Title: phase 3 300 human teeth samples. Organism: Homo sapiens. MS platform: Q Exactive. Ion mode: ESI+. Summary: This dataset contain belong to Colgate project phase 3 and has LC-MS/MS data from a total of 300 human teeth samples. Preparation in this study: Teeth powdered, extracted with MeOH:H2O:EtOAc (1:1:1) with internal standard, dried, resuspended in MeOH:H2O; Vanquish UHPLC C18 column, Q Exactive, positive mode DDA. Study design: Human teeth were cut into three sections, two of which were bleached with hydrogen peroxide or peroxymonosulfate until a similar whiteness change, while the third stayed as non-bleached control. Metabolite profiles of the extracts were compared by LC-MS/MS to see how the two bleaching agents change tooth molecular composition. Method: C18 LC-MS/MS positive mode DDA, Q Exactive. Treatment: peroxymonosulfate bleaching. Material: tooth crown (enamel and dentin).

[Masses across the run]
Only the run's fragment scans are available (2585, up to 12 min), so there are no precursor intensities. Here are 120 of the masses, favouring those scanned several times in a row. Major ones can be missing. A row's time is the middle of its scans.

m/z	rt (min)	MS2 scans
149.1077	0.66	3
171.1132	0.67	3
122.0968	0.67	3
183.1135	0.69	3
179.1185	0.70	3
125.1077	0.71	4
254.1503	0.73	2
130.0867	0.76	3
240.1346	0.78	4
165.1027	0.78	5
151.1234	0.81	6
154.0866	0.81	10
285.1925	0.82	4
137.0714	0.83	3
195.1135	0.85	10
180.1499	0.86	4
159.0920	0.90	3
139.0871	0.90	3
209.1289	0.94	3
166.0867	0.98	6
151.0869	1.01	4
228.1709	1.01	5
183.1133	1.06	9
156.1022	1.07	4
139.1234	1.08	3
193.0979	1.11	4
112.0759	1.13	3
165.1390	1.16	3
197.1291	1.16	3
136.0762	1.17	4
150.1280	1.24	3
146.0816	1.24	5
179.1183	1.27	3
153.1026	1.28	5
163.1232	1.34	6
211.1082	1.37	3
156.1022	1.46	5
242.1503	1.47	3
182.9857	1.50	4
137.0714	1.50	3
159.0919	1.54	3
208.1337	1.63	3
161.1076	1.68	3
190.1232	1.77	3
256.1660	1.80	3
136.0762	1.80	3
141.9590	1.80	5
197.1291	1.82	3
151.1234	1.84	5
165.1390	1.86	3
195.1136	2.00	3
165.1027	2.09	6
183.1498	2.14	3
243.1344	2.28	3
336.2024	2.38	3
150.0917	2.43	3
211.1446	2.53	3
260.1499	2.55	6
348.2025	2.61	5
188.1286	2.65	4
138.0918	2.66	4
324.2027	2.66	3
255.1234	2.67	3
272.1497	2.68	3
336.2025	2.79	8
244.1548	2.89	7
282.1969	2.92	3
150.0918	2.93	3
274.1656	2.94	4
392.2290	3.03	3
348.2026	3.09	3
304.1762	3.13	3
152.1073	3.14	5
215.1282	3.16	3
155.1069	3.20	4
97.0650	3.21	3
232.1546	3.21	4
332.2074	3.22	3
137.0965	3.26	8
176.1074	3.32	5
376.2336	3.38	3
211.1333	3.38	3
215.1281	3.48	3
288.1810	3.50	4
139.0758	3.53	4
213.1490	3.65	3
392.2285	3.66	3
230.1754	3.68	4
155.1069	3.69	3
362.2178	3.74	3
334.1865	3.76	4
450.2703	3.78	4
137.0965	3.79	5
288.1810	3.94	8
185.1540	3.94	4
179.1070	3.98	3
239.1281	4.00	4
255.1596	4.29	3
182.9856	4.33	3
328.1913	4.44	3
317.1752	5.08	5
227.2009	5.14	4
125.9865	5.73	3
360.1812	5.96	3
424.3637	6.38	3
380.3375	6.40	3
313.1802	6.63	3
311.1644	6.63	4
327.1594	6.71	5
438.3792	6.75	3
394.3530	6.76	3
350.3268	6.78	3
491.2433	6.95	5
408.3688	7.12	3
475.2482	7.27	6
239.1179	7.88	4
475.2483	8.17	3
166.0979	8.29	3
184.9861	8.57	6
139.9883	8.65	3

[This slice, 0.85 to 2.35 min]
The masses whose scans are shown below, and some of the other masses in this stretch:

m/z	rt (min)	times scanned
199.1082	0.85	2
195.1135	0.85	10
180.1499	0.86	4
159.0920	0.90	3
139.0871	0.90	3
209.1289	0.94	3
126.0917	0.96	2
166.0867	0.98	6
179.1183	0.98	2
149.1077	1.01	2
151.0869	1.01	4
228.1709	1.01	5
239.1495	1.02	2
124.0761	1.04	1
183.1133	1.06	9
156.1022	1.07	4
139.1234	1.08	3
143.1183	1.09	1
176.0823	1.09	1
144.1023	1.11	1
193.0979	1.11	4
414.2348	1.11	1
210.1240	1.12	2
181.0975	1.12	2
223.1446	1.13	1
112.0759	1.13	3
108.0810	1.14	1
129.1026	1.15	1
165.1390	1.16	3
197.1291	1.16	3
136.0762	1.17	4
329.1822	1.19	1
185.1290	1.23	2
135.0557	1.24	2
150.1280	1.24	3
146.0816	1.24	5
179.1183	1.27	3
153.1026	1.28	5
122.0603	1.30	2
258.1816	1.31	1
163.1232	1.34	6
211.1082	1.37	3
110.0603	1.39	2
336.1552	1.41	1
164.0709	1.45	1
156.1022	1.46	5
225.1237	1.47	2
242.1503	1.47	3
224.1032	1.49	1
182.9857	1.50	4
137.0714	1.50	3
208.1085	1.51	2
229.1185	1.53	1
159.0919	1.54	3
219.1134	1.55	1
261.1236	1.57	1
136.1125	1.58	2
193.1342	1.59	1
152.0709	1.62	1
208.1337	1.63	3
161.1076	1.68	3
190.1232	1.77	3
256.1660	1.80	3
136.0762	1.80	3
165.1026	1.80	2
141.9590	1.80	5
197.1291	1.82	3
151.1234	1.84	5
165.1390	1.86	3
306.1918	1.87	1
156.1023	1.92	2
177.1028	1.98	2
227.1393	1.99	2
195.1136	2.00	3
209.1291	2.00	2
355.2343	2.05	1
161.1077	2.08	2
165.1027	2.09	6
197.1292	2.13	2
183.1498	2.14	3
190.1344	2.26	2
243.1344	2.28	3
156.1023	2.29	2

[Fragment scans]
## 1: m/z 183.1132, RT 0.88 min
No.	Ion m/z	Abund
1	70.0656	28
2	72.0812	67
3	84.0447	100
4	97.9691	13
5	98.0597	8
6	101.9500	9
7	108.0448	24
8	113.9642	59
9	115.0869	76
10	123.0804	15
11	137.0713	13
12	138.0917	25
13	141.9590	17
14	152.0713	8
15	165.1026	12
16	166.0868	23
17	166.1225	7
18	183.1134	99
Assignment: Ion formula C9H15N2O2+; adduct and structure open. This scan alone may not settle the call. Estimated probability 0.97.
Annotated peaks:
  70.0656 C4H8N+
  72.0812 C4H10N+
  84.0447 C4H6NO+ (C5H9NO lost)
  98.0597 C5H8NO+ (C4H7NO lost)
  108.0448 C6H6NO+ (C3H9NO lost)
  115.0869 C5H11N2O+ (C4H4O lost)
  137.0713 C7H9N2O+ (C2H6O lost)
  138.0917 C8H12NO+ (CH3NO lost)
  152.0713 C8H10NO2+ (CH5N lost)
  165.1026 C9H13N2O+ (H2O lost)
  166.0868 C9H12NO2+ (NH3 lost)
  183.1134 C9H15N2O2+ (precursor)

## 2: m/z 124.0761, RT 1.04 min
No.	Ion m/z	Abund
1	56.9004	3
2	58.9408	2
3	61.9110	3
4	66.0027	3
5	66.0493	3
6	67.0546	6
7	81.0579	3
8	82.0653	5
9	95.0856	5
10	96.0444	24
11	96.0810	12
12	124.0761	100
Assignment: Ion formula C7H10NO+; adduct and structure open. Estimated probability 0.91.
Annotated peaks:
  67.0546 C5H7+ (C2H3NO lost)
  82.0653 C5H8N+ (C2H2O lost)
  96.0444 C5H6NO+ (C2H4 lost)
  96.0810 C6H10N+ (CO lost)
  124.0761 C7H10NO+ (precursor)
Chance of each structure:
  1-Ethyl-1H-pyrrole-2-carbaldehyde, CCn1cccc1C=O as [M+H]+ 19%
  1-methyl-3,4-dihydro-2H-pyridine-5-carboxylic acid, CN1C=C(C(=O)O)CCC1 as [M+H-H2O]+ 4%
  none of these 77%

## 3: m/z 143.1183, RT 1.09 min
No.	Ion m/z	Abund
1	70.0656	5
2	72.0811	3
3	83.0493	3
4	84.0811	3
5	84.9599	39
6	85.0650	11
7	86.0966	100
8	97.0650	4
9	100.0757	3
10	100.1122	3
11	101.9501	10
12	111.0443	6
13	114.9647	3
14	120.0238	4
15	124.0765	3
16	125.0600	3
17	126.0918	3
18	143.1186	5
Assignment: Ion formula C7H15N2O+; adduct and structure open. May be an in-source fragment. Estimated probability 0.96.
Annotated peaks:
  70.0656 C4H8N+ (C3H7NO lost)
  85.0650 C5H9O+ (C2H6N2 lost)
  86.0966 C5H12N+ (C2H3NO lost)
  97.0650 C6H9O+ (CH6N2 lost)
  143.1186 C7H15N2O+ (precursor)

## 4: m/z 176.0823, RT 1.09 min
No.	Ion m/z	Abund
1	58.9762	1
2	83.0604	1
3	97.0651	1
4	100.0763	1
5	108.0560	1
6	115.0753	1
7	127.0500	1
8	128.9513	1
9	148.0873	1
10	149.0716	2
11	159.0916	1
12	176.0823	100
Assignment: Tentative composition C9H10N3O+.

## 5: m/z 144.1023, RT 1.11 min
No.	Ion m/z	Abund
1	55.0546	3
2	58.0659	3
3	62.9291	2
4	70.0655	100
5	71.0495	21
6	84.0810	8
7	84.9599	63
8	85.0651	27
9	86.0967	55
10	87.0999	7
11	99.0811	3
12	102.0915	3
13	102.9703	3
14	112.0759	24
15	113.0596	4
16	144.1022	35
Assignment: Ion formula C7H14NO2+; adduct and structure open. Estimated probability 0.95.
Annotated peaks:
  70.0655 C4H8N+ (C3H6O2 lost)
  71.0495 C4H7O+ (C3H7NO lost)
  84.0810 C5H10N+ (C2H4O2 lost)
  85.0651 C5H9O+ (C2H5NO lost)
  86.0967 C5H12N+ (C2H2O2 lost)
  112.0759 C6H10NO+ (CH4O lost)
  144.1022 C7H14NO2+ (precursor)

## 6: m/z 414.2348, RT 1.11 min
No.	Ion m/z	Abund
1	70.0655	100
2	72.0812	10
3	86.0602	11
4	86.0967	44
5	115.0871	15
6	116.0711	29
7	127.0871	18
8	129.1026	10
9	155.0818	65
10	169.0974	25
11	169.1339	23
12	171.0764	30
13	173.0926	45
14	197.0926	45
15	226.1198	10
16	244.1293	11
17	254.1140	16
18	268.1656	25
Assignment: Ion C18H32N5O6+, likely [M+H]+ of C18H31N5O6; structure open. Estimated probability 0.70.
Annotated peaks:
  70.0655 C4H8N+
  72.0812 C4H10N+
  86.0602 C4H8NO+
  86.0967 C5H12N+
  115.0871 C5H11N2O+
  116.0711 C5H10NO2+
  127.0871 C6H11N2O+
  129.1026 C6H13N2O+
  155.0818 C7H11N2O2+
  169.0974 C8H13N2O2+
  169.1339 C9H17N2O+
  171.0764 C7H11N2O3+
  173.0926 C7H13N2O3+
  197.0926 C9H13N2O3+
  226.1198 C10H16N3O3+
  244.1293 C10H18N3O4+
  254.1140 C11H16N3O4+
  268.1656 C13H22N3O3+

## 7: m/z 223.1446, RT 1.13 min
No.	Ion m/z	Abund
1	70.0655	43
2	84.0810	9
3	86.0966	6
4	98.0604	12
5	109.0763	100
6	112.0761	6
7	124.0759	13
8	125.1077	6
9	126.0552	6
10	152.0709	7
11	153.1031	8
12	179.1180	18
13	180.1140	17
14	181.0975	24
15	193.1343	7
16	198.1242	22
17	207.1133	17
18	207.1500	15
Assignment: Tentative composition C12H19N2O2+. Estimated probability 0.84.
Annotated peaks:
  70.0655 C4H8N+
  84.0810 C5H10N+
  86.0966 C5H12N+
  98.0604 C5H8NO+
  109.0763 C6H9N2+
  112.0761 C6H10NO+
  124.0759 C7H10NO+ (C5H9NO lost)
  125.1077 C7H13N2+ (C5H6O2 lost)
  126.0552 C6H8NO2+ (C6H11N lost)
  152.0709 C8H10NO2+ (C4H9N lost)
  153.1031 C8H13N2O+ (C4H6O lost)
  179.1180 C10H15N2O+ (C2H4O lost)
  180.1140 C11H16O2+•
  181.0975 C9H13N2O2+ (C3H6 lost)
  193.1343 C11H17N2O+ (CH2O lost)
  207.1133 C11H15N2O2+ (CH4 lost)

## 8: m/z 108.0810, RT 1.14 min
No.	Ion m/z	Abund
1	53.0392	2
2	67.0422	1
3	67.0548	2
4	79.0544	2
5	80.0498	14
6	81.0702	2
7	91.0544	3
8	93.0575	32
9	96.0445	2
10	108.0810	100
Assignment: Ion formula C7H10N+; adduct and structure open. Estimated probability 1.00.
Annotated peaks:
  53.0392 C4H5+ (C3H5N lost)
  67.0548 C5H7+ (C2H3N lost)
  79.0544 C6H7+ (CH3N lost)
  80.0498 C5H6N+ (C2H4 lost)
  81.0702 C6H9+ (HCN lost)
  91.0544 C7H7+ (NH3 lost)
  93.0575 C6H7N+•
  108.0810 C7H10N+ (precursor)

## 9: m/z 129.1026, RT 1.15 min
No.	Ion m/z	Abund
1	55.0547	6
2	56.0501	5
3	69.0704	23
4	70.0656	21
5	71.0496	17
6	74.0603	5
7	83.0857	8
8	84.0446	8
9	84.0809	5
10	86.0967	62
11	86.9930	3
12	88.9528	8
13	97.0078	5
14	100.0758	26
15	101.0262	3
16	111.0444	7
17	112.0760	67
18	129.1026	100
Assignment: Ion formula C6H13N2O+; adduct and structure open. Estimated probability 1.00.
Annotated peaks:
  55.0547 C4H7+ (C2H6N2O lost)
  56.0501 C3H6N+ (C3H7NO lost)
  69.0704 C5H9+ (CH4N2O lost)
  70.0656 C4H8N+ (C2H5NO lost)
  71.0496 C4H7O+ (C2H6N2 lost)
  74.0603 C3H8NO+ (C3H5N lost)
  84.0446 C4H6NO+ (C2H7N lost)
  84.0809 C5H10N+ (CH3NO lost)
  86.0967 C5H12N+ (HNCO lost)
  100.0758 C5H10NO+ (CH3N lost)
  112.0760 C6H10NO+ (NH3 lost)
  129.1026 C6H13N2O+ (precursor)

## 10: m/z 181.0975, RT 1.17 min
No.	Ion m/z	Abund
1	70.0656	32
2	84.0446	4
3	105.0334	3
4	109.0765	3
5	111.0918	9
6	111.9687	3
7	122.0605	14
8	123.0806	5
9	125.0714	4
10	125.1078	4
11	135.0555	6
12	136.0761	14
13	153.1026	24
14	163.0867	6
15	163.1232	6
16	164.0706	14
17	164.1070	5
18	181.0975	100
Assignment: Ion formula C9H13N2O2+; adduct and structure open. Estimated probability 0.99.
Annotated peaks:
  70.0656 C4H8N+
  84.0446 C4H6NO+ (C5H7NO lost)
  105.0334 C7H5O+ (C2H8N2O lost)
  109.0765 C6H9N2+ (C3H4O2 lost)
  111.0918 C6H11N2+ (C3H2O2 lost)
  122.0605 C7H8NO+ (C2H5NO lost)
  125.0714 C6H9N2O+ (C3H4O lost)
  125.1078 C7H13N2+ (C2O2 lost)
  135.0555 C7H7N2O+ (C2H6O lost)
  136.0761 C8H10NO+ (CH3NO lost)
  153.1026 C8H13N2O+ (CO lost)
  163.0867 C9H11N2O+ (H2O lost)
  164.0706 C9H10NO2+ (NH3 lost)
  181.0975 C9H13N2O2+ (precursor)

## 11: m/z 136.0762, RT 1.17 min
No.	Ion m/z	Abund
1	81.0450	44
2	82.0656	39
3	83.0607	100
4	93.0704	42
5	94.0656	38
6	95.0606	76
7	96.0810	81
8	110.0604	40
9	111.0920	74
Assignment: Tentative composition C8H10NO+. Some main peaks are unassigned, so the spectrum may be mixed.

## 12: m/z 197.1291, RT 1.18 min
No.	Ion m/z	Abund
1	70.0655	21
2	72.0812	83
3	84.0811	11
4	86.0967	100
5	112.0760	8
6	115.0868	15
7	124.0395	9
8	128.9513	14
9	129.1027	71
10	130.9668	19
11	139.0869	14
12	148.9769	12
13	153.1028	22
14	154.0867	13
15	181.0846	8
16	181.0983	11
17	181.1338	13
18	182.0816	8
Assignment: Tentative composition C10H17N2O2+. Estimated probability 0.75.
Annotated peaks:
  70.0655 C4H8N+
  72.0812 C4H10N+
  84.0811 C5H10N+
  86.0967 C5H12N+
  112.0760 C6H10NO+ (C4H7NO lost)
  115.0868 C5H11N2O+ (C5H6O lost)
  124.0395 C6H6NO2+ (C4H11N lost)
  129.1027 C6H13N2O+ (C4H4O lost)
  139.0869 C7H11N2O+ (C3H6O lost)
  153.1028 C8H13N2O+ (C2H4O lost)
  154.0867 C8H12NO2+ (C2H5N lost)
  181.0983 C9H13N2O2+ (CH4 lost)

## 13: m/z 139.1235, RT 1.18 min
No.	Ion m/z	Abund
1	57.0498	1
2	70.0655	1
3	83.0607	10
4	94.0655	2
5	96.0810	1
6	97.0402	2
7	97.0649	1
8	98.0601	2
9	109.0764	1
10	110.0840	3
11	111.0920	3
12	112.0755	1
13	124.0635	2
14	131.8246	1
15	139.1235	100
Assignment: Ion C8H15N2+, likely [M+H]+ of C8H14N2; structure open. Estimated probability 0.75.
Annotated peaks:
  70.0655 C4H8N+ (C4H7N lost)
  83.0607 C4H7N2+ (C4H8 lost)
  94.0655 C6H8N+ (C2H7N lost)
  96.0810 C6H10N+ (C2H5N lost)
  109.0764 C6H9N2+ (C2H6 lost)
  111.0920 C6H11N2+ (C2H4 lost)
  139.1235 C8H15N2+ (precursor)
Chance of each structure:
  C4mim, CCCCn1cc[n+](C)c1 as [M]+ 15%
  5-(2-methylbutyl)-1H-imidazole, CCC(C)Cc1cnc[nH]1 as [M+H]+ 4%
  none of these 81%

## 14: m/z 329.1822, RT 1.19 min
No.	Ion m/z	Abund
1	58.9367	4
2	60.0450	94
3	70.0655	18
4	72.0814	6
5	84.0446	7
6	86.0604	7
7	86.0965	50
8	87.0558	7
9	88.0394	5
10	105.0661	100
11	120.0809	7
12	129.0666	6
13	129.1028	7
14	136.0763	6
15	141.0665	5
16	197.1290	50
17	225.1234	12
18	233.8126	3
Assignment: Ion C14H25N4O5+, likely [M+H]+ of C14H24N4O5; structure open. Estimated probability 0.90.
Annotated peaks:
  60.0450 C2H6NO+
  70.0655 C4H8N+
  72.0814 C4H10N+
  84.0446 C4H6NO+
  86.0604 C4H8NO+
  86.0965 C5H12N+
  87.0558 C3H7N2O+
  88.0394 C3H6NO2+
  105.0661 C3H9N2O2+
  120.0809 C8H10N+
  129.0666 C5H9N2O2+
  129.1028 C6H13N2O+
  136.0763 C8H10NO+
  141.0665 C6H9N2O2+
  197.1290 C10H17N2O2+
  225.1234 C11H17N2O3+
Chance of each structure for C14H24N4O5 [M+H]+:
  CC(C)CC(NC(=O)C1CCC(=O)N1)C(=O)NC(CO)C(N)=O (in silico) 10%
  none of these 90%

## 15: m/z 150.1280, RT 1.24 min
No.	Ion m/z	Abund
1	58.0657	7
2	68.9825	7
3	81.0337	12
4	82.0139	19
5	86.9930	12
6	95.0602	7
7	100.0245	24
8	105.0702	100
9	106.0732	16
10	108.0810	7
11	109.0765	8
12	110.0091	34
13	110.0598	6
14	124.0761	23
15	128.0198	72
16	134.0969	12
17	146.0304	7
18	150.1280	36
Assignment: Ion formula C10H16N+; adduct and structure open.

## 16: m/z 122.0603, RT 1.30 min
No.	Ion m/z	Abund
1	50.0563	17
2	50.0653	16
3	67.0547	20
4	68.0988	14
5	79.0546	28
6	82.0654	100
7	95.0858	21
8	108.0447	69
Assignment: Ion formula C7H8NO+; adduct and structure open. Estimated probability 0.98.
Annotated peaks:
  67.0547 C5H7+ (C2HNO lost)
  79.0546 C6H7+ (HNCO lost)
  108.0447 C6H6NO+ (CH2 lost)

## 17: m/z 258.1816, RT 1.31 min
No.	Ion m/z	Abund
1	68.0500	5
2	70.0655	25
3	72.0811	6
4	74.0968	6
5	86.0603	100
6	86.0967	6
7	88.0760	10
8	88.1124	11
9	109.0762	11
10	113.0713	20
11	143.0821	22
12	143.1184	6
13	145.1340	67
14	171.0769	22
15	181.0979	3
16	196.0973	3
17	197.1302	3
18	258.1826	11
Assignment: Ion C12H24N3O3+, likely [M+H]+ of C12H23N3O3; structure open. Estimated probability 0.91. Likely class: Carboxylic acids and derivatives.
Annotated peaks:
  68.0500 C4H6N+
  70.0655 C4H8N+
  72.0811 C4H10N+
  74.0968 C4H12N+
  86.0603 C4H8NO+
  86.0967 C5H12N+
  88.0760 C4H10NO+
  88.1124 C5H14N+
  109.0762 C6H9N2+
  113.0713 C5H9N2O+
  143.0821 C6H11N2O2+
  143.1184 C7H15N2O+
  145.1340 C7H17N2O+
  171.0769 C7H11N2O3+ (C5H13N lost)
  258.1826 C12H24N3O3+ (precursor)
Chance of each structure for C12H23N3O3 [M+H]+:
  CC(C)CCNC(=O)CNC(=O)C1CC(O)CN1 (in silico) 14%
  CCC(C)CNC(=O)CNC(=O)C1CC(O)CN1 (in silico) 4%
  none of these 82%

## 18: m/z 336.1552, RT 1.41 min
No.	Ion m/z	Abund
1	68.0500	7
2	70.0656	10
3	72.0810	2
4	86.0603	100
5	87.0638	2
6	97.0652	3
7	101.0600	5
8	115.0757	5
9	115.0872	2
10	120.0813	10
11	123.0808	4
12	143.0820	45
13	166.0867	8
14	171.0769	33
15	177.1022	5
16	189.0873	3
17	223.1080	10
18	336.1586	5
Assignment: Ion C16H22N3O5+, likely [M+H]+ of C16H21N3O5; structure open. Estimated probability 0.99. Likely class: Carboxylic acids and derivatives.
Annotated peaks:
  68.0500 C4H6N+
  70.0656 C4H8N+
  86.0603 C4H8NO+
  101.0600 C5H9O2+
  115.0757 C6H11O2+
  120.0813 C8H10N+
  143.0820 C6H11N2O2+
  166.0867 C9H12NO2+
  171.0769 C7H11N2O3+
  177.1022 C10H13N2O+
  223.1080 C11H15N2O3+
  336.1586 C16H22N3O5+ (precursor)
Chance of each structure for C16H21N3O5 [M+H]+:
  O=C(CNC(=O)C1CC(O)CN1)NC(Cc1ccccc1)C(=O)O (in silico) 22%
  none of these 78%

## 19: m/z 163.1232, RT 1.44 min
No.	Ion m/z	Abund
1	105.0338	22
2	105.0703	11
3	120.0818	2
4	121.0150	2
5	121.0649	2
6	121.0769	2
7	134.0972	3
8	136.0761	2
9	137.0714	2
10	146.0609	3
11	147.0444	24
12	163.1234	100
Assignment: Tentative composition C10H15N2+. This scan alone may not settle the call.

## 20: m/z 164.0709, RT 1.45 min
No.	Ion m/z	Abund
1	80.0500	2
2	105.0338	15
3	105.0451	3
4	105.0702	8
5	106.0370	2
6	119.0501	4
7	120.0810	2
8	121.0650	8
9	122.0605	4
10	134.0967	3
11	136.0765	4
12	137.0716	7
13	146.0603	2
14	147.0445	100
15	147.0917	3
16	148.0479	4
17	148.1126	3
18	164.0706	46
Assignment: Ion formula C9H10NO2+; adduct and structure open. Estimated probability 1.00.
Annotated peaks:
  105.0338 C7H5O+ (C2H5NO lost)
  105.0702 C8H9+ (CHNO2 lost)
  119.0501 C8H7O+ (CH3NO lost)
  121.0650 C8H9O+ (HNCO lost)
  122.0605 C7H8NO+ (C2H2O lost)
  147.0445 C9H7O2+ (NH3 lost)
  164.0706 C9H10NO2+ (precursor)

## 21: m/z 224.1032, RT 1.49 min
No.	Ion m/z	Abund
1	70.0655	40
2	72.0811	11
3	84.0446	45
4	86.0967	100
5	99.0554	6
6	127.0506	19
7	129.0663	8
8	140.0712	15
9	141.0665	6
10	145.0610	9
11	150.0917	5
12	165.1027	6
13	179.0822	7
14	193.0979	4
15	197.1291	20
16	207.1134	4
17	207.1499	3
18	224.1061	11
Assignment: Ion formula C10H14N3O3+; adduct and structure open. Estimated probability 0.91.
Annotated peaks:
  70.0655 C4H8N+
  72.0811 C4H10N+
  84.0446 C4H6NO+
  99.0554 C4H7N2O+
  127.0506 C5H7N2O2+ (C5H7NO lost)
  129.0663 C5H9N2O2+ (C5H5NO lost)
  140.0712 C7H10NO2+ (C3H4N2O lost)
  141.0665 C6H9N2O2+ (C4H5NO lost)
  145.0610 C5H9N2O3+ (C5H5N lost)
  150.0917 C9H12NO+ (CH2N2O2 lost)
  165.1027 C9H13N2O+ (CHNO2 lost)
  179.0822 C9H11N2O2+ (CH3NO lost)
  224.1061 C10H14N3O3+ (precursor)

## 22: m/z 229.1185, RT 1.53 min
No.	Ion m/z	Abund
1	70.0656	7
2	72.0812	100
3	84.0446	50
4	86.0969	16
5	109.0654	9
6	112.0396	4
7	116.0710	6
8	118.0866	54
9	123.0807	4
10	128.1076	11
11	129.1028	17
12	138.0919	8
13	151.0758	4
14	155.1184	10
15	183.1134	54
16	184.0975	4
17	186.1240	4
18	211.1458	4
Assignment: Ion formula C10H17N2O4+; adduct and structure open. Estimated probability 1.00. Likely class: Carboxylic acids and derivatives.
Annotated peaks:
  70.0656 C4H8N+
  72.0812 C4H10N+
  84.0446 C4H6NO+
  86.0969 C5H12N+
  109.0654 C7H9O+
  116.0710 C5H10NO2+
  118.0866 C5H12NO2+
  128.1076 C7H14NO+
  129.1028 C6H13N2O+
  138.0919 C8H12NO+ (C2H5NO3 lost)
  155.1184 C8H15N2O+ (C2H2O3 lost)
  183.1134 C9H15N2O2+ (CH2O2 lost)
  184.0975 C9H14NO3+ (CH3NO lost)
Chance of each structure for C10H16N2O4 [M+H]+:
  Pyroglutamylvaline, CC(C)C(NC(=O)C1CCC(=O)N1)C(=O)O 29%
  3-(3,6-dioxo-5-propan-2-ylpiperazin-2-yl)propanoic acid, CC(C)C1NC(=O)C(CCC(=O)O)NC1=O 7%
  none of these 64%

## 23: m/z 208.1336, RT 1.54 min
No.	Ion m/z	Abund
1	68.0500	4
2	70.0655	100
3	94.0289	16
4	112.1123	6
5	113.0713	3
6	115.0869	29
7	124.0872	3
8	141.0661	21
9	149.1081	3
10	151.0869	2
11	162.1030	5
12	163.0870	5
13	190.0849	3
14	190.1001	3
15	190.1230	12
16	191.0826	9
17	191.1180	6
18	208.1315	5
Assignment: Ion formula C12H18NO2+; adduct and structure open. Estimated probability 0.99.
Annotated peaks:
  70.0655 C4H8N+
  94.0289 C5H4NO+
  112.1123 C7H14N+ (C5H4O2 lost)
  190.1230 C12H16NO+ (H2O lost)
  208.1315 C12H18NO2+ (precursor)

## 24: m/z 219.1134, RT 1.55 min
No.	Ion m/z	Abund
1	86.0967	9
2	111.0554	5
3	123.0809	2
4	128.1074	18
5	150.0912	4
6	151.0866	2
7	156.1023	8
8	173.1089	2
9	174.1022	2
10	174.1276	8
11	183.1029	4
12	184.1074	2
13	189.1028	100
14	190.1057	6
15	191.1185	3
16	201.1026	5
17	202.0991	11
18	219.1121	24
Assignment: Ion C12H15N2O2+, likely [M+H]+ of C12H14N2O2; structure open. Estimated probability 0.78.
Annotated peaks:
  111.0554 C5H7N2O+
  189.1028 C11H13N2O+ (CH2O lost)
  201.1026 C12H13N2O+ (H2O lost)
  219.1121 C12H15N2O2+ (precursor)

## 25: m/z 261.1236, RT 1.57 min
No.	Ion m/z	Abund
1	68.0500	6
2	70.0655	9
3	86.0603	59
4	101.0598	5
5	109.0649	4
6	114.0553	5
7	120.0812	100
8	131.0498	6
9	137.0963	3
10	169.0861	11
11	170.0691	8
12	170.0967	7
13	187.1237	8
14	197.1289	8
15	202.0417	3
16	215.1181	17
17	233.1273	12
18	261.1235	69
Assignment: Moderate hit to cyclo(-L-Phe-D-6-Hyp), c1ccccc1CC1NC(=O)C2(O)CCCN2C1=O; C14H16N2O3 as [M+H]+. The formula is firmer than the structure. Class: Carboxylic acids and derivatives.
Annotated peaks:
  68.0500 C4H6N+
  70.0655 C4H8N+
  86.0603 C4H8NO+
  114.0553 C5H8NO2+
  120.0812 C8H10N+
  131.0498 C9H7O+
  170.0967 C12H12N+ (C2H5NO3 lost)
  187.1237 C12H15N2+ (C2H2O3 lost)
  215.1181 C13H15N2O+ (CH2O2 lost)
  261.1235 C14H17N2O3+ (precursor)

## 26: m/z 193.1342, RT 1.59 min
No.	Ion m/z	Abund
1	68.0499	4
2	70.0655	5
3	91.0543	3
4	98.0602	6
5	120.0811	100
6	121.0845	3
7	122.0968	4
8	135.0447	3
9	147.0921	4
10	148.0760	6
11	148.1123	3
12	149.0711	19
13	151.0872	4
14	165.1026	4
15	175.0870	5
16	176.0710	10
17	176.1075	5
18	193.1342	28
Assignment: Ion C11H17N2O+, likely [M+H]+ of C11H16N2O; structure open. Estimated probability 0.78.
Annotated peaks:
  68.0499 C4H6N+
  70.0655 C4H8N+
  98.0602 C5H8NO+ (C6H9N lost)
  120.0811 C8H10N+ (C3H7NO lost)
  148.0760 C9H10NO+ (C2H7N lost)
  149.0711 C8H9N2O+ (C3H8 lost)
  165.1026 C9H13N2O+ (C2H4 lost)
  176.1075 C11H14NO+ (NH3 lost)
  193.1342 C11H17N2O+ (precursor)

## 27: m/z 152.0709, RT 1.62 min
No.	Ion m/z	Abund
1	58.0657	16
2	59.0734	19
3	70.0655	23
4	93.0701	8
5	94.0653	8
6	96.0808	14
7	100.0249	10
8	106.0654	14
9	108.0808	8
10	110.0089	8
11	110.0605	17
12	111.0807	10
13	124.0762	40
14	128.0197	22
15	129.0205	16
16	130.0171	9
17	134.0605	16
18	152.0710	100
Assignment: Ion formula C8H10NO2+; adduct and structure open. Estimated probability 0.99.
Annotated peaks:
  70.0655 C4H8N+ (C4H2O2 lost)
  93.0701 C7H9+ (CHNO2 lost)
  94.0653 C6H8N+ (C2H2O2 lost)
  96.0808 C6H10N+ (C2O2 lost)
  106.0654 C7H8N+ (CH2O2 lost)
  108.0808 C7H10N+ (CO2 lost)
  110.0605 C6H8NO+ (C2H2O lost)
  124.0762 C7H10NO+ (CO lost)
  134.0605 C8H8NO+ (H2O lost)
  152.0710 C8H10NO2+ (precursor)

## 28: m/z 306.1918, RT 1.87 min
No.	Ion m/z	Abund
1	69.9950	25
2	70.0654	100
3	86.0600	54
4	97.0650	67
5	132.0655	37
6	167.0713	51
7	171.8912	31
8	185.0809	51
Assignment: Tentative composition C14H28NO6+. This ion alone may not settle the call. Estimated probability 0.82.
Annotated peaks:
  70.0654 C4H8N+
  86.0600 C4H8NO+
  97.0650 C6H9O+
  132.0655 C5H10NO3+
  167.0713 C9H11O3+

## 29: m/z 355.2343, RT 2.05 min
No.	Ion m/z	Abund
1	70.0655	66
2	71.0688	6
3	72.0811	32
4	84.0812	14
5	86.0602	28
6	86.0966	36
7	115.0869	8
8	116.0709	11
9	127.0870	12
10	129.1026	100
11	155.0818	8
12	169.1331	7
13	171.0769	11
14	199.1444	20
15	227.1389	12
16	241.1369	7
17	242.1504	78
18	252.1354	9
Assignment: Ion C17H31N4O4+, likely [M+H]+ of C17H30N4O4; structure open. Estimated probability 0.81. Likely class: Carboxylic acids and derivatives.
Annotated peaks:
  70.0655 C4H8N+
  72.0811 C4H10N+
  84.0812 C5H10N+
  86.0602 C4H8NO+
  86.0966 C5H12N+
  115.0869 C5H11N2O+
  116.0709 C5H10NO2+
  127.0870 C6H11N2O+
  129.1026 C6H13N2O+
  155.0818 C7H11N2O2+
  169.1331 C9H17N2O+
  171.0769 C7H11N2O3+
  199.1444 C10H19N2O2+
  227.1389 C11H19N2O3+
  242.1504 C11H20N3O3+
  252.1354 C12H18N3O3+

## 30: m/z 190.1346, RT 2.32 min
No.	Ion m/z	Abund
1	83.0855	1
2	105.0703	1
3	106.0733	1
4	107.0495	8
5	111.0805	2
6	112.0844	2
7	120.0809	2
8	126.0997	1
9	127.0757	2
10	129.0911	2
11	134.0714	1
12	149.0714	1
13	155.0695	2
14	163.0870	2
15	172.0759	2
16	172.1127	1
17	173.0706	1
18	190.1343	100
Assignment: Ion formula C11H16N3+; adduct and structure open. This scan alone may not settle the call.

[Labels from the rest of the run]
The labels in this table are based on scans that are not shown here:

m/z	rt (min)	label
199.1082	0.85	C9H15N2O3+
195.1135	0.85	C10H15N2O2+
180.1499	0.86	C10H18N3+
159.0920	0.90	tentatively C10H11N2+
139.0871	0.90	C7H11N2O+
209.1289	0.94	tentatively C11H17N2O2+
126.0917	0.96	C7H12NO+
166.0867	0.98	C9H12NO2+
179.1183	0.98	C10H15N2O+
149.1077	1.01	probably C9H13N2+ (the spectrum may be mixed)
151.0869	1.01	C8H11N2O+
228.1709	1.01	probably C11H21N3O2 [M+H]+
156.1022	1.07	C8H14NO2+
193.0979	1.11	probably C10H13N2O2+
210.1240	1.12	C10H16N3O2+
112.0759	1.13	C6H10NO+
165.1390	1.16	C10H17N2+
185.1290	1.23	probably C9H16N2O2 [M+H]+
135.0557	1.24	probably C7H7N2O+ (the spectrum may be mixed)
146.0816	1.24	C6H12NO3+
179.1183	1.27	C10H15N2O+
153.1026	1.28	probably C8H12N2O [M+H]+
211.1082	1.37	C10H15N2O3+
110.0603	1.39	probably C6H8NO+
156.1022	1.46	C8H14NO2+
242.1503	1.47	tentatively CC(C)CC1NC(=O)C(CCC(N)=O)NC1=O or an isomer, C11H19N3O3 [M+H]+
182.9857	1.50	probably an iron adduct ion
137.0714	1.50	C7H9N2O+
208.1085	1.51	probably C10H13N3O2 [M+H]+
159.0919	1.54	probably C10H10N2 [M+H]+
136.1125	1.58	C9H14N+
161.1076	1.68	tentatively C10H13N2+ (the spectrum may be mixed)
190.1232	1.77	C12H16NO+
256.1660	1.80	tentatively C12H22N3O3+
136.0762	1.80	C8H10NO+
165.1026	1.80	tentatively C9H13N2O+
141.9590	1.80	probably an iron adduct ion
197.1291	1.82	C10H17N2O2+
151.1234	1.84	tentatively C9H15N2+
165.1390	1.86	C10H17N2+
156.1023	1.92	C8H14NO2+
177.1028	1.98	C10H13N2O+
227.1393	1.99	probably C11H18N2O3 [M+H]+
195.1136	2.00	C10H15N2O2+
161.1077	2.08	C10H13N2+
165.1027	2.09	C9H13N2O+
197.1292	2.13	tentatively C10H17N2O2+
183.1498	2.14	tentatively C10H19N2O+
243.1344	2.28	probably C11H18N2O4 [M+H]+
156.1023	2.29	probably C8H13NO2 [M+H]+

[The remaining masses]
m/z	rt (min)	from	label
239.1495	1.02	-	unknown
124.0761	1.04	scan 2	C7H10NO+
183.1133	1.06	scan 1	probably C9H15N2O2+
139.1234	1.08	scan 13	probably C8H14N2 [M+H]+
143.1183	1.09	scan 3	C7H15N2O+
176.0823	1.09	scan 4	tentatively C9H10N3O+
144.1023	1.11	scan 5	C7H14NO2+
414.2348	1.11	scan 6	probably C18H31N5O6 [M+H]+
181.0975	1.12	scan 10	C9H13N2O2+
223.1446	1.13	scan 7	tentatively C12H19N2O2+
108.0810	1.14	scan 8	C7H10N+
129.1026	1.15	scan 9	C6H13N2O+
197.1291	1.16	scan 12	tentatively C10H17N2O2+
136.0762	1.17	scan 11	tentatively C8H10NO+ (the spectrum may be mixed)
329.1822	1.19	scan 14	probably C14H24N4O5 [M+H]+
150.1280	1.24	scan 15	probably C10H16N+
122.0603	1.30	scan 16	C7H8NO+
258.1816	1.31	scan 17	probably C12H23N3O3 [M+H]+
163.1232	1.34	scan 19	tentatively C10H15N2+
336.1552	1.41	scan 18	probably C16H21N3O5 [M+H]+
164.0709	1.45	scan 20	C9H10NO2+
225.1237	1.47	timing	probably [M+H-NH3]+ of the molecule that gives 242.1503 (tentatively CC(C)CC1NC(=O)C(CCC(N)=O)NC1=O or an isomer)
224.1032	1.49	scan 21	C10H14N3O3+
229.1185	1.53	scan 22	C10H17N2O4+
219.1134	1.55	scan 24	probably C12H14N2O2 [M+H]+
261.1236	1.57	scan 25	tentatively cyclo(-L-Phe-D-6-Hyp) or an isomer, C14H16N2O3 [M+H]+
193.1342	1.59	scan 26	probably C11H16N2O [M+H]+
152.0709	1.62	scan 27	C8H10NO2+
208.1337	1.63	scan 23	C12H18NO2+
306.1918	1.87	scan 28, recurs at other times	tentatively C14H28NO6+ (perhaps background, or a peak's tail)
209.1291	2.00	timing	probably [M+H-H2O]+ of the molecule that gives 227.1393 (C11H18N2O3)
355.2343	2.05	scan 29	probably C17H30N4O4 [M+H]+
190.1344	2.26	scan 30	probably C11H16N3+

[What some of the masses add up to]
- At 1.47 min, 2 masses probably come from one molecule, tentatively CC(C)CC1NC(=O)C(CCC(N)=O)NC1=O or an isomer (C11H19N3O3): 242.1503 [M+H]+ and 225.1237 [M+H-NH3]+.
- At 1.99 min, 2 masses probably come from one molecule, C11H18N2O3: 227.1393 [M+H]+ and 209.1291 [M+H-H2O]+.